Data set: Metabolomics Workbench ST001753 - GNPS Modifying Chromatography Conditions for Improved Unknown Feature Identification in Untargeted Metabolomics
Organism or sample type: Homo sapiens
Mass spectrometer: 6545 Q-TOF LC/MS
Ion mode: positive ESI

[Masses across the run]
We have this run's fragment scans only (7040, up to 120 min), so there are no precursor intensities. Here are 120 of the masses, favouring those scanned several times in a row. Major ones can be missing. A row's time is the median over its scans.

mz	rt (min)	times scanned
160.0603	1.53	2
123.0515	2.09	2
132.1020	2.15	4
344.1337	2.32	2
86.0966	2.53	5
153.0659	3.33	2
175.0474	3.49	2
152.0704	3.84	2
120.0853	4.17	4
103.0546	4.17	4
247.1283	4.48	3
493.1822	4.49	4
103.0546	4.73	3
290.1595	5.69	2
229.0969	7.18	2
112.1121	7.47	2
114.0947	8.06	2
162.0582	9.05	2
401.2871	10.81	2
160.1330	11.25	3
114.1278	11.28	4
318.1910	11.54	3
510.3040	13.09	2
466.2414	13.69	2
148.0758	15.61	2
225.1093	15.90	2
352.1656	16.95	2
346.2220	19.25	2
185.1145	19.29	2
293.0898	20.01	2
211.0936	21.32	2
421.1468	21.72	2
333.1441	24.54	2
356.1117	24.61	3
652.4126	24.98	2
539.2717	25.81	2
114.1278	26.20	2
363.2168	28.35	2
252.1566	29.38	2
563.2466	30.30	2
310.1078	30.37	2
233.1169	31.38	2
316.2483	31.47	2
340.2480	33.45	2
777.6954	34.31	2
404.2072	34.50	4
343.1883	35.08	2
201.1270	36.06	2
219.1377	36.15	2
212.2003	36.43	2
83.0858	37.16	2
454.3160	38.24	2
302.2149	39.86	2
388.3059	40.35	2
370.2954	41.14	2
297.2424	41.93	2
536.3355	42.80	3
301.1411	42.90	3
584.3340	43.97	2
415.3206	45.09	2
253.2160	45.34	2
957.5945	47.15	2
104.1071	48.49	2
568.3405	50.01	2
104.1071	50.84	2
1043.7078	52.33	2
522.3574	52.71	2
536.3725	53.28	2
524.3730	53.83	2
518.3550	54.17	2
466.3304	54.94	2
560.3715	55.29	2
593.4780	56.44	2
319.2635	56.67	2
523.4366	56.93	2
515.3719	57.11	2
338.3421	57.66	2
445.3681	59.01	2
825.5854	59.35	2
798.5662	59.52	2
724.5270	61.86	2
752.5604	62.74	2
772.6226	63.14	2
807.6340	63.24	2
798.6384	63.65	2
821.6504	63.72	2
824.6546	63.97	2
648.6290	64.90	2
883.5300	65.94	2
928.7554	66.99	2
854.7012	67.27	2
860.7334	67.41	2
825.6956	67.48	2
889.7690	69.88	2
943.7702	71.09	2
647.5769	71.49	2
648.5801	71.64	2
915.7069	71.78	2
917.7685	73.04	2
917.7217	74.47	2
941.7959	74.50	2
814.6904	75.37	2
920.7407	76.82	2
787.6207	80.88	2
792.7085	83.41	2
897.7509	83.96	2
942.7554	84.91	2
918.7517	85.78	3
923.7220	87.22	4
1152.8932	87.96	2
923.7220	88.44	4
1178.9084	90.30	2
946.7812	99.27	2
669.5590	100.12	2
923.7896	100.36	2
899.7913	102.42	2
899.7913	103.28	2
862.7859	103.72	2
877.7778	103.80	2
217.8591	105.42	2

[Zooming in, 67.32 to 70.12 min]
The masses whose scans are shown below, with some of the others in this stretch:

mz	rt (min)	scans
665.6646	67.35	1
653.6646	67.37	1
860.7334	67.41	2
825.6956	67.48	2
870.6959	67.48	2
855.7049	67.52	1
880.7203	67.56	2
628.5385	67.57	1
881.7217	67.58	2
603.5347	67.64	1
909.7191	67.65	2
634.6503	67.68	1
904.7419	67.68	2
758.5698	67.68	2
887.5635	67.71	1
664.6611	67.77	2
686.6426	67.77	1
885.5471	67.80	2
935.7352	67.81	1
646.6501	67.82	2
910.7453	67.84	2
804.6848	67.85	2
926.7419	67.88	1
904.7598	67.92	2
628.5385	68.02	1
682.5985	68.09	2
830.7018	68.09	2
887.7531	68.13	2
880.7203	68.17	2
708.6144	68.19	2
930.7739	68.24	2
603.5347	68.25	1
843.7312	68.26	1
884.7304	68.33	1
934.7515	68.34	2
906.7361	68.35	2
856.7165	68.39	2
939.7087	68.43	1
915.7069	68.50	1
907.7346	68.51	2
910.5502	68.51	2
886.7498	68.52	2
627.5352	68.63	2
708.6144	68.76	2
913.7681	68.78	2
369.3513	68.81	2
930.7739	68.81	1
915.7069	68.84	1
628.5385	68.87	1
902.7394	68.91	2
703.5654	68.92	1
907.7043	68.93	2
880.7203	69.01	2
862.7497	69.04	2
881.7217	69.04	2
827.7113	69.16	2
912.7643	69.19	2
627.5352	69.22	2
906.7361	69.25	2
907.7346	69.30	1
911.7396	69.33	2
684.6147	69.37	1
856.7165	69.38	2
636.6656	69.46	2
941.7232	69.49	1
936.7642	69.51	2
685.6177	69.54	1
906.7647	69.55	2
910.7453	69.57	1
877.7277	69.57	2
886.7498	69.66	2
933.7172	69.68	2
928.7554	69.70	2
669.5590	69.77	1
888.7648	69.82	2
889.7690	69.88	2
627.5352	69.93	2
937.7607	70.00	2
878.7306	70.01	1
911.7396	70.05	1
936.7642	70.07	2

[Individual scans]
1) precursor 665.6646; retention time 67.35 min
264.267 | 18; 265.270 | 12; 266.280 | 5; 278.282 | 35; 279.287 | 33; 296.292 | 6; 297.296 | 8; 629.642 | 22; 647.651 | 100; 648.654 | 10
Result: Precursor loses H2O to 647.651, 2 H2O to 629.642. No confident formula. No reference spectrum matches.

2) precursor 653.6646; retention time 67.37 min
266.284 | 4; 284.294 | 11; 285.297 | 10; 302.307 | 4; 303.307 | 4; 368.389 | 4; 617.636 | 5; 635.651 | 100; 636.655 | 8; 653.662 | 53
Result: Ion formula C42H86NO3+; adduct and structure open. What was isolated is the M+1 isotope of that ion.

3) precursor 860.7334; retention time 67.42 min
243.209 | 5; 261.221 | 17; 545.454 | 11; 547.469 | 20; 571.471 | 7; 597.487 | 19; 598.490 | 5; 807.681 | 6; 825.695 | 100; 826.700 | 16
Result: Best ion formula, uncertain: C53H98NO7+.
Peak assignments: 243.209 C18H27+; 261.221 C18H29O+; 545.454 C35H61O4+; 547.469 C35H63O4+; 571.471 C37H63O4+; 807.681 C53H91O5+ loss of 2 H2O + NH3; 825.695 C53H93O6+ loss of H2O + NH3

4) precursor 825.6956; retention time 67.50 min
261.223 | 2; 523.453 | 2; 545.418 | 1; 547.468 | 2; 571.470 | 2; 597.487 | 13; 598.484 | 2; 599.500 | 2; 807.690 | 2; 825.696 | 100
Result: Best ion formula, uncertain: C53H93O6+.
Peak assignments: 545.418 C34H57O5+; 571.470 C37H63O4+; 597.487 C39H65O4+; 599.500 C39H67O4+; 825.696 C53H93O6+ (precursor)

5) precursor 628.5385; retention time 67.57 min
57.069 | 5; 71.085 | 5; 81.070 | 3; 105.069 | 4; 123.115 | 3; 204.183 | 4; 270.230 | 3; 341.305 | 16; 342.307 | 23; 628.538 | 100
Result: By mass alone: 81.070 C6H9+, 71.085 C5H11+, 57.069 C4H9+. No confident formula. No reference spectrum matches.

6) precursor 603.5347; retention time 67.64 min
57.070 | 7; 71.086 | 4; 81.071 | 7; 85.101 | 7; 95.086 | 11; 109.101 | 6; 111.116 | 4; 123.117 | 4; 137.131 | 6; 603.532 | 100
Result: C39H71O4+; most likely C39H72O5 as [M+H-H2O]+. No structure assigned.
Peak assignments: 57.070 C4H9+; 71.086 C5H11+; 85.101 C6H13+; 95.086 C7H11+; 109.101 C8H13+; 111.116 C8H15+; 123.117 C9H15+; 137.131 C10H17+; 603.532 C39H71O4+ (precursor)

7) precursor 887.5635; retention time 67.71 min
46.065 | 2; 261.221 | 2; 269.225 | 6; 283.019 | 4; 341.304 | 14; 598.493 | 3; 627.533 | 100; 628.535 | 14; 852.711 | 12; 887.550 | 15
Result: C47H84O13P+; most likely C47H83O13P as [M+H]+. No structure assigned.
Peak assignments: 269.225 C20H29+; 341.304 C21H41O3+; 627.533 C41H71O4+

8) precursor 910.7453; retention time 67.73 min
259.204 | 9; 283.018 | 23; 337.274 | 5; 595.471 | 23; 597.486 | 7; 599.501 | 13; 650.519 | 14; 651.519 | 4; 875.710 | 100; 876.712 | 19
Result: C57H100NO7+; most likely C57H96O7 as [M+NH4]+. No structure assigned.
Peak assignments: 259.204 C18H27O+; 337.274 C21H37O3+; 595.471 C39H63O4+; 597.486 C39H65O4+; 599.501 C39H67O4+; 651.519 C39H71O7+; 875.710 C57H95O6+ loss of H2O + NH3

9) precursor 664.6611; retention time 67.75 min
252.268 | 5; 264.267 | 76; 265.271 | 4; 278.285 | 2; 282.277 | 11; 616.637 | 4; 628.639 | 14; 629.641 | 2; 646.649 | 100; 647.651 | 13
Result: Level 3: Cer 18:1;O2/25:0 | C43H85NO3 | [M+H]+. Double-bond positions are not determined.
Peak assignments: 252.268 C17H34N+; 264.267 C18H34N+; 282.277 C18H36NO+; 628.639 C43H82NO+ loss of 2 H2O; 646.649 C43H84NO2+ loss of H2O

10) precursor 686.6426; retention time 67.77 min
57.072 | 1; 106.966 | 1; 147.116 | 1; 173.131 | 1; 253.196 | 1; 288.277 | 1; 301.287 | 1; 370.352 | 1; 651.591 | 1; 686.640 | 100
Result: Comes out with scan 9, and the two masses fit one molecule, C43H85NO3, as [M+H]+ there and [M+Na]+ here. So this ion is probably C43H85NNaO3+.

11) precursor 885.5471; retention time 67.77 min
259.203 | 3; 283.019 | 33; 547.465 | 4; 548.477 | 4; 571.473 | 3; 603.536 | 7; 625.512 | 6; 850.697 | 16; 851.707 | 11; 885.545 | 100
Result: C45H83NaO13P+; most likely C45H83O13P as [M+Na]+. No structure assigned.
Peak assignments: 259.203 C16H28NaO+; 283.019 C6H13NaO9P+; 571.473 C37H63O4+; 603.536 C39H71O4+; 885.545 C45H83NaO13P+ (precursor)

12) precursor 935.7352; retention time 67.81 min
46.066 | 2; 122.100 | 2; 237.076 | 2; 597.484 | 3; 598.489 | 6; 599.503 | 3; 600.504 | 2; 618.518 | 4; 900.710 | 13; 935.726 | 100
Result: By mass alone: 46.066 C2H8N+. No confident formula. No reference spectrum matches.

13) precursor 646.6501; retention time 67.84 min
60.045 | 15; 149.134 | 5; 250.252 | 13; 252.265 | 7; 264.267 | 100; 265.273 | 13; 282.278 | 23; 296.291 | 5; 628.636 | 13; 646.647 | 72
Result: Comes out with scan 9, and together they fit one molecule, C43H85NO3, as [M+H]+ there and [M+H-H2O]+ here. That would make the ion C43H84NO2+.

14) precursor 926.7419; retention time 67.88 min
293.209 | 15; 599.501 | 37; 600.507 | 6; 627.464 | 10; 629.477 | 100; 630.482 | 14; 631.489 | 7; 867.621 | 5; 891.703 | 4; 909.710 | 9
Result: Best ion formula, uncertain: C55H101NNaO8+. This ion alone may not settle the call.
Peak assignments: 909.710 C55H98NaO8+ loss of NH3

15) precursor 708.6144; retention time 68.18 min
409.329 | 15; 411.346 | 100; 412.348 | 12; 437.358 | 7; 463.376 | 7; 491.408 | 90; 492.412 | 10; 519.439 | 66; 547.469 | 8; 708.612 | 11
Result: Lipid: TG 40:2 (C43H78O6, [M+NH4]+). Sum composition; the individual chains are not resolved.
Peak assignments: 409.329 C25H45O4+; 411.346 C25H47O4+; 463.376 C29H51O4+; 491.408 C31H55O4+; 519.439 C33H59O4+; 547.469 C35H63O4+; 708.612 C43H82NO6+ (precursor)

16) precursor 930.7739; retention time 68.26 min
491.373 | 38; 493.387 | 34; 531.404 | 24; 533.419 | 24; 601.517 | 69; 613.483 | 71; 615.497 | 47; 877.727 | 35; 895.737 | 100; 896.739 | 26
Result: Best ion formula, uncertain: C57H104NO8+.
Peak assignments: 491.373 C30H51O5+; 493.387 C30H53O5+; 531.404 C33H55O5+; 533.419 C33H57O5+; 601.517 C39H69O4+; 613.483 C39H65O5+; 615.497 C39H67O5+; 877.727 C57H97O6+ loss of 2 H2O + NH3; 895.737 C57H99O7+ loss of H2O + NH3

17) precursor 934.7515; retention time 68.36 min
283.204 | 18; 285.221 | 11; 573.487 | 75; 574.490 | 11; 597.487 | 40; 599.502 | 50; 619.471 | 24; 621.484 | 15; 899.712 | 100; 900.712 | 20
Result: Precursor loses H2O + NH3 to 899.712. No confident formula. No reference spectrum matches.

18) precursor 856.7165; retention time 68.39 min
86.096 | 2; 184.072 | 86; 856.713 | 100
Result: C50H99NO7P+; most likely C50H98NO7P as [M+H]+. No structure assigned.
Peak assignments: 184.072 C5H15NO4P+; 856.713 C50H99NO7P+ (precursor)

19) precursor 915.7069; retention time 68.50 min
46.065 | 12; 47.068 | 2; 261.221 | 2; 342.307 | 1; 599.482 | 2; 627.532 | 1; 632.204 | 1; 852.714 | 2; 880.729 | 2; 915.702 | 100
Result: By mass alone: 46.065 C2H8N+. No confident formula. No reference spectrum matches.

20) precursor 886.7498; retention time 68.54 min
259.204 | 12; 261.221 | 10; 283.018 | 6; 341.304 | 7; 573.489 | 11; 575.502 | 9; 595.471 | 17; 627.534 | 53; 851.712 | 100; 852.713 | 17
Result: C55H100NO7+; most likely C55H96O7 as [M+NH4]+. No structure assigned. Class: Glycerolipids.
Peak assignments: 259.204 C18H27O+; 261.221 C18H29O+; 341.304 C21H41O3+; 573.489 C37H65O4+; 575.502 C37H67O4+; 627.534 C41H71O4+; 851.712 C55H95O6+ loss of H2O + NH3

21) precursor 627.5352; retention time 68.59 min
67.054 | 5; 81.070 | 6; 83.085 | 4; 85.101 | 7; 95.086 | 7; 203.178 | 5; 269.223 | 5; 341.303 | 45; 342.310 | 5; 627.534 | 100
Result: Best ion formula, uncertain: C41H71O4+.
Peak assignments: 67.054 C5H7+; 81.070 C6H9+; 83.085 C6H11+; 85.101 C6H13+; 95.086 C7H11+; 341.303 C21H41O3+; 627.534 C41H71O4+ (precursor)

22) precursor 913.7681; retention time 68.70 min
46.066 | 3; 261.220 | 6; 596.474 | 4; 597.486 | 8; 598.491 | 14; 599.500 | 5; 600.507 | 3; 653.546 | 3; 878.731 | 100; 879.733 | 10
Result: Best ion formula, uncertain: C57H102NO7+.

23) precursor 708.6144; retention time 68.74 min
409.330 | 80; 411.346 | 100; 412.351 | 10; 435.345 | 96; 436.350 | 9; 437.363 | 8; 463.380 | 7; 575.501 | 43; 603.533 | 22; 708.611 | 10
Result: [M+NH4]+ of TG 40:2, C43H78O6 (rule-based lipid annotation). Only the total of carbons and double bonds is known.
Peak assignments: 409.330 C25H45O4+; 411.346 C25H47O4+; 435.345 C27H47O4+; 437.363 C27H49O4+; 575.501 C37H67O4+; 603.533 C39H71O4+; 708.611 C43H82NO6+ (precursor)

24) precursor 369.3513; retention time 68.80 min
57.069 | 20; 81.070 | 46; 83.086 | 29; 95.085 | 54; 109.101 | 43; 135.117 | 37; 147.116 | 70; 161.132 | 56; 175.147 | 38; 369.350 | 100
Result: Ion formula C27H45+; adduct and structure open. Class: Steroids and steroid derivatives.
Peak assignments: 57.069 C4H9+; 81.070 C6H9+; 83.086 C6H11+; 95.085 C7H11+; 109.101 C8H13+; 135.117 C10H15+; 147.116 C11H15+; 161.132 C12H17+; 175.147 C13H19+; 369.350 C27H45+ (precursor)

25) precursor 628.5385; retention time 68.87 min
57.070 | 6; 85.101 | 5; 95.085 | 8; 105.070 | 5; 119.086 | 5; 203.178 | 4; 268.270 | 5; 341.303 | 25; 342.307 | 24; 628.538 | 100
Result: By mass alone: 119.086 C9H11+, 105.070 C8H9+, 95.085 C7H11+, 85.101 C6H13+, 57.070 C4H9+. No confident formula. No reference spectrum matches.

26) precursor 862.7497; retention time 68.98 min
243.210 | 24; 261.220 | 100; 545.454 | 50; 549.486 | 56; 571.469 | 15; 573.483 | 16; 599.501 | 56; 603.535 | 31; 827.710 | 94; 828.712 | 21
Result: C53H100NO7+; most likely C53H96O7 as [M+NH4]+. No structure assigned. Class: Glycerolipids.
Peak assignments: 243.210 C18H27+; 261.220 C18H29O+; 545.454 C35H61O4+; 549.486 C35H65O4+; 603.535 C39H71O4+; 827.710 C53H95O6+ loss of H2O + NH3

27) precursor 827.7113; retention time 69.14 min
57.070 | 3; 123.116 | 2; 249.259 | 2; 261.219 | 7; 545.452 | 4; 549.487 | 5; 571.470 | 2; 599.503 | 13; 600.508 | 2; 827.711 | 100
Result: By mass alone: 123.116 C9H15+, 57.070 C4H9+. No confident formula. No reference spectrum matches.

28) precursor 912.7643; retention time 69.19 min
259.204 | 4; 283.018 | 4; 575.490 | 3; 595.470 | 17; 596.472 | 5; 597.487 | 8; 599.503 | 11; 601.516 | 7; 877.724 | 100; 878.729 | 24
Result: [M+NH4]+ of C57H98O7. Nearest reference: TG 54:6;O; the fit is partial.
Peak assignments: 259.204 C18H27O+; 595.470 C39H63O4+; 597.487 C39H65O4+; 599.503 C39H67O4+; 601.516 C39H69O4+; 877.724 C57H97O6+ loss of H2O + NH3

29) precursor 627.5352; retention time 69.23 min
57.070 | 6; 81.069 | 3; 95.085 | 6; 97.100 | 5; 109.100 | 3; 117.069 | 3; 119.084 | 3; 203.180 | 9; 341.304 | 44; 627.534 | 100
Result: C41H71O4+; most likely C41H72O5 as [M+H-H2O]+. No structure assigned.
Peak assignments: 57.070 C4H9+; 81.069 C6H9+; 95.085 C7H11+; 97.100 C7H13+; 109.100 C8H13+; 117.069 C9H9+; 203.180 C15H23+; 341.304 C21H41O3+; 627.534 C41H71O4+ (precursor)

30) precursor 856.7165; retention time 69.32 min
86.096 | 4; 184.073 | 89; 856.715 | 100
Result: C50H99NO7P+; most likely C50H98NO7P as [M+H]+. No structure assigned. Class: Glycerophospholipids.
Peak assignments: 86.096 C5H12N+; 184.073 C5H15NO4P+; 856.715 C50H99NO7P+ (precursor)

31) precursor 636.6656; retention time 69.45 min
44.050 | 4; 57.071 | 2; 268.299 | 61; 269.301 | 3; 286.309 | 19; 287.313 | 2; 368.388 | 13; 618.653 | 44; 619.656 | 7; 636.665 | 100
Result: [M+H]+ of C42H85NO2; a weak lead is N-[(2S,3R)-3-hydroxyoctadecan-2-yl]tetracosanamide, CCCCCCCCCCCCCCCCCCCCCCCC(=O)NC(C)C(O)CCCCCCCCCCCCCCC or something close to it.
Peak assignments: 44.050 C2H6N+; 268.299 C18H38N+; 286.309 C18H40NO+; 368.388 C24H50NO+; 618.653 C42H84NO+ loss of H2O; 636.665 C42H86NO2+ (precursor)

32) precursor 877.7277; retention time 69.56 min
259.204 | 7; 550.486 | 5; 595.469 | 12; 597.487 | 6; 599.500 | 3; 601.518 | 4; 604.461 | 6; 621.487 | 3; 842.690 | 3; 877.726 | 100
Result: Best ion formula, uncertain: C57H97O6+.

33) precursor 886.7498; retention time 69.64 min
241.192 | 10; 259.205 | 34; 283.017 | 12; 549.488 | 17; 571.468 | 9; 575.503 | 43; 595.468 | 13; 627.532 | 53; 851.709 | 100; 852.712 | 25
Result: C55H100NO7+; most likely C55H96O7 as [M+NH4]+. No structure assigned. Class: Glycerolipids.
Peak assignments: 259.205 C18H27O+; 549.488 C35H65O4+; 571.468 C37H63O4+; 575.503 C37H67O4+; 627.532 C41H71O4+; 851.709 C55H95O6+ loss of H2O + NH3

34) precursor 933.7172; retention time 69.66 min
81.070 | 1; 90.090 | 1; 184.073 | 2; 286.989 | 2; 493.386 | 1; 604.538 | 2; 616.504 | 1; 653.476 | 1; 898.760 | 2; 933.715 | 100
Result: By mass alone: 81.070 C6H9+. No confident formula. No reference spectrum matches.

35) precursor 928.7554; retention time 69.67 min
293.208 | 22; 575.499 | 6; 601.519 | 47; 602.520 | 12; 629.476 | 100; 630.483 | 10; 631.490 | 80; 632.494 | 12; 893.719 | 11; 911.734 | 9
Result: Best ion formula, uncertain: C57H102NO8+.
Peak assignments: 601.519 C39H69O4+; 629.476 C39H65O6+; 630.483 C39H66O6+•; 631.490 C39H67O6+; 893.719 C57H97O7+ loss of H2O + NH3; 911.734 C57H99O8+ loss of NH3

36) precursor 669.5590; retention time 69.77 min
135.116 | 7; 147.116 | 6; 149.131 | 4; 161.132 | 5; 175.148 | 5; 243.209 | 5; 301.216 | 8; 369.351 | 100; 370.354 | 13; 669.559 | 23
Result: [M+H]+ of C47H72O2; a weak lead is CC(C=CC1=C(C)CCCC1(C)C)=CC=CC(C)=CC(=O)OC1CCC2(C)C(=CCC3C2CCC2(C)C(C(C)CCCC(C)C)CCC32)C1 or something close to it.
Candidates for C47H72O2 [M+H]+, with the chance of each: CC(C=CC1=C(C)CCCC1(C)C)=CC=CC(C)=CC(=O)OC1CCC2(C)C(=CCC3C2CCC2(C)C(C(C)CCCC(C)C)CCC32)C1 0.26; CC(C=CC1=C(C)CCCC1(C)C)=CC=CC(C)=CC(=O)OC1CCC2(C)C(=CCC3C4CC(C(C)CCCC(C)C)CC4(C)CCC32)C1 0.11; not listed 0.63
Peak assignments: 135.116 C10H15+; 147.116 C11H15+; 149.131 C11H17+; 161.132 C12H17+; 175.148 C13H19+; 301.216 C20H29O2+; 369.351 C27H45+; 669.559 C47H73O2+ (precursor)

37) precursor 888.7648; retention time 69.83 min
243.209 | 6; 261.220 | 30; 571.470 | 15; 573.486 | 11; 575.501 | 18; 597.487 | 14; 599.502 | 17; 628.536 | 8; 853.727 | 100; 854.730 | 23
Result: C55H102NO7+; most likely C55H98O7 as [M+NH4]+. No structure assigned. Class: Glycerolipids.
Peak assignments: 243.209 C18H27+; 261.220 C18H29O+; 571.470 C37H63O4+; 573.486 C37H65O4+; 575.501 C37H67O4+; 599.502 C39H67O4+; 853.727 C55H97O6+ loss of H2O + NH3

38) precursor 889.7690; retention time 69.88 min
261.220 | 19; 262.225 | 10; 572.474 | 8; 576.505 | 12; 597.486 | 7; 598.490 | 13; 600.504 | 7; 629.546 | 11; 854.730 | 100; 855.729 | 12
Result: Best ion formula, uncertain: C55H102NO7+.

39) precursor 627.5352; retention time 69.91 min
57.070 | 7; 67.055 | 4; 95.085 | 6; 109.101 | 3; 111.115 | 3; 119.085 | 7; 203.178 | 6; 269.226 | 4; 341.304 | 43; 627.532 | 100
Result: Best ion formula, uncertain: C41H71O4+.
Peak assignments: 57.070 C4H9+; 67.055 C5H7+; 95.085 C7H11+; 109.101 C8H13+; 119.085 C9H11+; 203.178 C15H23+; 269.226 C20H29+; 341.304 C21H41O3+; 627.532 C41H71O4+ (precursor)

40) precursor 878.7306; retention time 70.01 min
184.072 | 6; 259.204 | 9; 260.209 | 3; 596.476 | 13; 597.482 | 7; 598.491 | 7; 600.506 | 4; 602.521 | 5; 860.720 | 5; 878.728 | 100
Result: Precursor loses H2O to 860.720. No confident formula. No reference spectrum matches.

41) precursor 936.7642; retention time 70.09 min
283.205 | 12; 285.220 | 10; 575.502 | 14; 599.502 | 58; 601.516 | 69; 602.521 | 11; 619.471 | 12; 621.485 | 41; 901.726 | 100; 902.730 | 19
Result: Precursor loses H2O + NH3 to 901.726. No confident formula. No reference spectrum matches. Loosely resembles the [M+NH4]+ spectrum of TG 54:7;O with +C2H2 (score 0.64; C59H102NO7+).

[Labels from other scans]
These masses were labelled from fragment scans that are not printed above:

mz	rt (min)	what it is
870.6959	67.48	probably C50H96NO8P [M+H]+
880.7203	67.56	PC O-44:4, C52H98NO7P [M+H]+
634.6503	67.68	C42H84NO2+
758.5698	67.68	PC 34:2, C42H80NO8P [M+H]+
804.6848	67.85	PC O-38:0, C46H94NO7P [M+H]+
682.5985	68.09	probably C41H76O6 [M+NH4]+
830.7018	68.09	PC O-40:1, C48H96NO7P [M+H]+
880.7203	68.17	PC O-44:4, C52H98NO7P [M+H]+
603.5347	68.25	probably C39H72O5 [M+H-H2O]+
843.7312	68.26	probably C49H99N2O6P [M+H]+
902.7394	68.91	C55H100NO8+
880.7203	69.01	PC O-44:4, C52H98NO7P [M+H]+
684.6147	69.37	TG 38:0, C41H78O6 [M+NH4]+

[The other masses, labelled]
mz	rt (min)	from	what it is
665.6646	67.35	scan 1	unknown
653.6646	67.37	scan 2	perhaps an isotope peak of C42H86NO3+
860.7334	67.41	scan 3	tentatively C53H98NO7+
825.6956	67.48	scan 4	tentatively C53H93O6+
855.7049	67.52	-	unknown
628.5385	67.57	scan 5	unknown
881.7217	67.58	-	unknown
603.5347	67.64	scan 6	probably C39H72O5 [M+H-H2O]+
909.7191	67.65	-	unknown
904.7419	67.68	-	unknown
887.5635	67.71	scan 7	probably C47H83O13P [M+H]+
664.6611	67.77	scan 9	Cer 18:1;O2/25:0, C43H85NO3 [M+H]+
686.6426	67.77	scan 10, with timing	probably [M+Na]+ of the molecule that gives 664.6611 (Cer 18:1;O2/25:0)
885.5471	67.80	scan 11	probably C45H83O13P [M+Na]+
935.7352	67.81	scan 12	unknown
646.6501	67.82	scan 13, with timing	probably [M+H-H2O]+ of the molecule that gives 664.6611 (Cer 18:1;O2/25:0)
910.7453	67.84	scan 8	probably C57H96O7 [M+NH4]+
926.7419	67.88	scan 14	tentatively C55H101NNaO8+
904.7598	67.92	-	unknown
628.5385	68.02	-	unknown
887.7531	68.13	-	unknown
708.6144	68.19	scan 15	TG 40:2, C43H78O6 [M+NH4]+
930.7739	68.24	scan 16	tentatively C57H104NO8+
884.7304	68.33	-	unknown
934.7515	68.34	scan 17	unknown
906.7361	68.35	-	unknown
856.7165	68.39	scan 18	probably C50H98NO7P [M+H]+
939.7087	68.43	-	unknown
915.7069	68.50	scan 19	unknown
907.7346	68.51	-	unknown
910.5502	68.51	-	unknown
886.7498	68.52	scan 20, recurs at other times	probably C55H96O7 [M+NH4]+ (perhaps background, or a peak's tail)
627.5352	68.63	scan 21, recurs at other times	tentatively C41H71O4+ (perhaps background, or a peak's tail)
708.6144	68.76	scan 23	TG 40:2, C43H78O6 [M+NH4]+
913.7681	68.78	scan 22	perhaps an isotope peak of C57H102NO7+
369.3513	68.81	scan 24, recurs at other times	C27H45+ (perhaps background, or a peak's tail)
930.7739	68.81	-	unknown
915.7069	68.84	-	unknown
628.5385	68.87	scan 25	unknown
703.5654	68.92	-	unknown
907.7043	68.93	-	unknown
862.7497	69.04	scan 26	probably C53H96O7 [M+NH4]+
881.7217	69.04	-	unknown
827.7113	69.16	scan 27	unknown
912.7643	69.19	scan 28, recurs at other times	tentatively TG 54:6;O or an isomer, C57H98O7 [M+NH4]+ (perhaps background, or a peak's tail)
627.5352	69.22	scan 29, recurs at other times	probably C41H72O5 [M+H-H2O]+ (perhaps background, or a peak's tail)
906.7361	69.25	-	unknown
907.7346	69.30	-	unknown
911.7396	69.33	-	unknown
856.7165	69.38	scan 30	probably C50H98NO7P [M+H]+
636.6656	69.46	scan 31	tentatively N-[(2S,3R)-3-hydroxyoctadecan-2-yl]tetracosanamide or an isomer, C42H85NO2 [M+H]+
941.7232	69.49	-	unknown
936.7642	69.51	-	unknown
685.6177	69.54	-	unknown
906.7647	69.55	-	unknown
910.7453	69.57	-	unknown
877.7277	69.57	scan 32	tentatively C57H97O6+
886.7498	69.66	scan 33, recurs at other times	probably C55H96O7 [M+NH4]+ (perhaps background, or a peak's tail)
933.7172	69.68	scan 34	unknown
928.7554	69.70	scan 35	tentatively C57H102NO8+
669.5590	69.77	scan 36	tentatively CC(C=CC1=C(C)CCCC1(C)C)=CC=CC(C)=CC(=O)OC1CCC2(C)C(=CCC3C2CCC2(C)C(C(C)CCCC(C)C)CCC32)C1 or an isomer, C47H72O2 [M+H]+
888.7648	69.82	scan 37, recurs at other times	probably C55H98O7 [M+NH4]+ (perhaps background, or a peak's tail)
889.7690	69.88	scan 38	perhaps an isotope peak of C55H102NO7+
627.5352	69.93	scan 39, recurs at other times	tentatively C41H71O4+ (perhaps background, or a peak's tail)
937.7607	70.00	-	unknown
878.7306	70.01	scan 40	unknown
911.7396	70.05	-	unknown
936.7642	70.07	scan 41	unknown

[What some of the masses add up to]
- At 67.77 min, 3 masses probably come from one molecule, Cer 18:1;O2/25:0 (C43H85NO3): 664.6611 [M+H]+, 686.6426 [M+Na]+ and 646.6501 [M+H-H2O]+.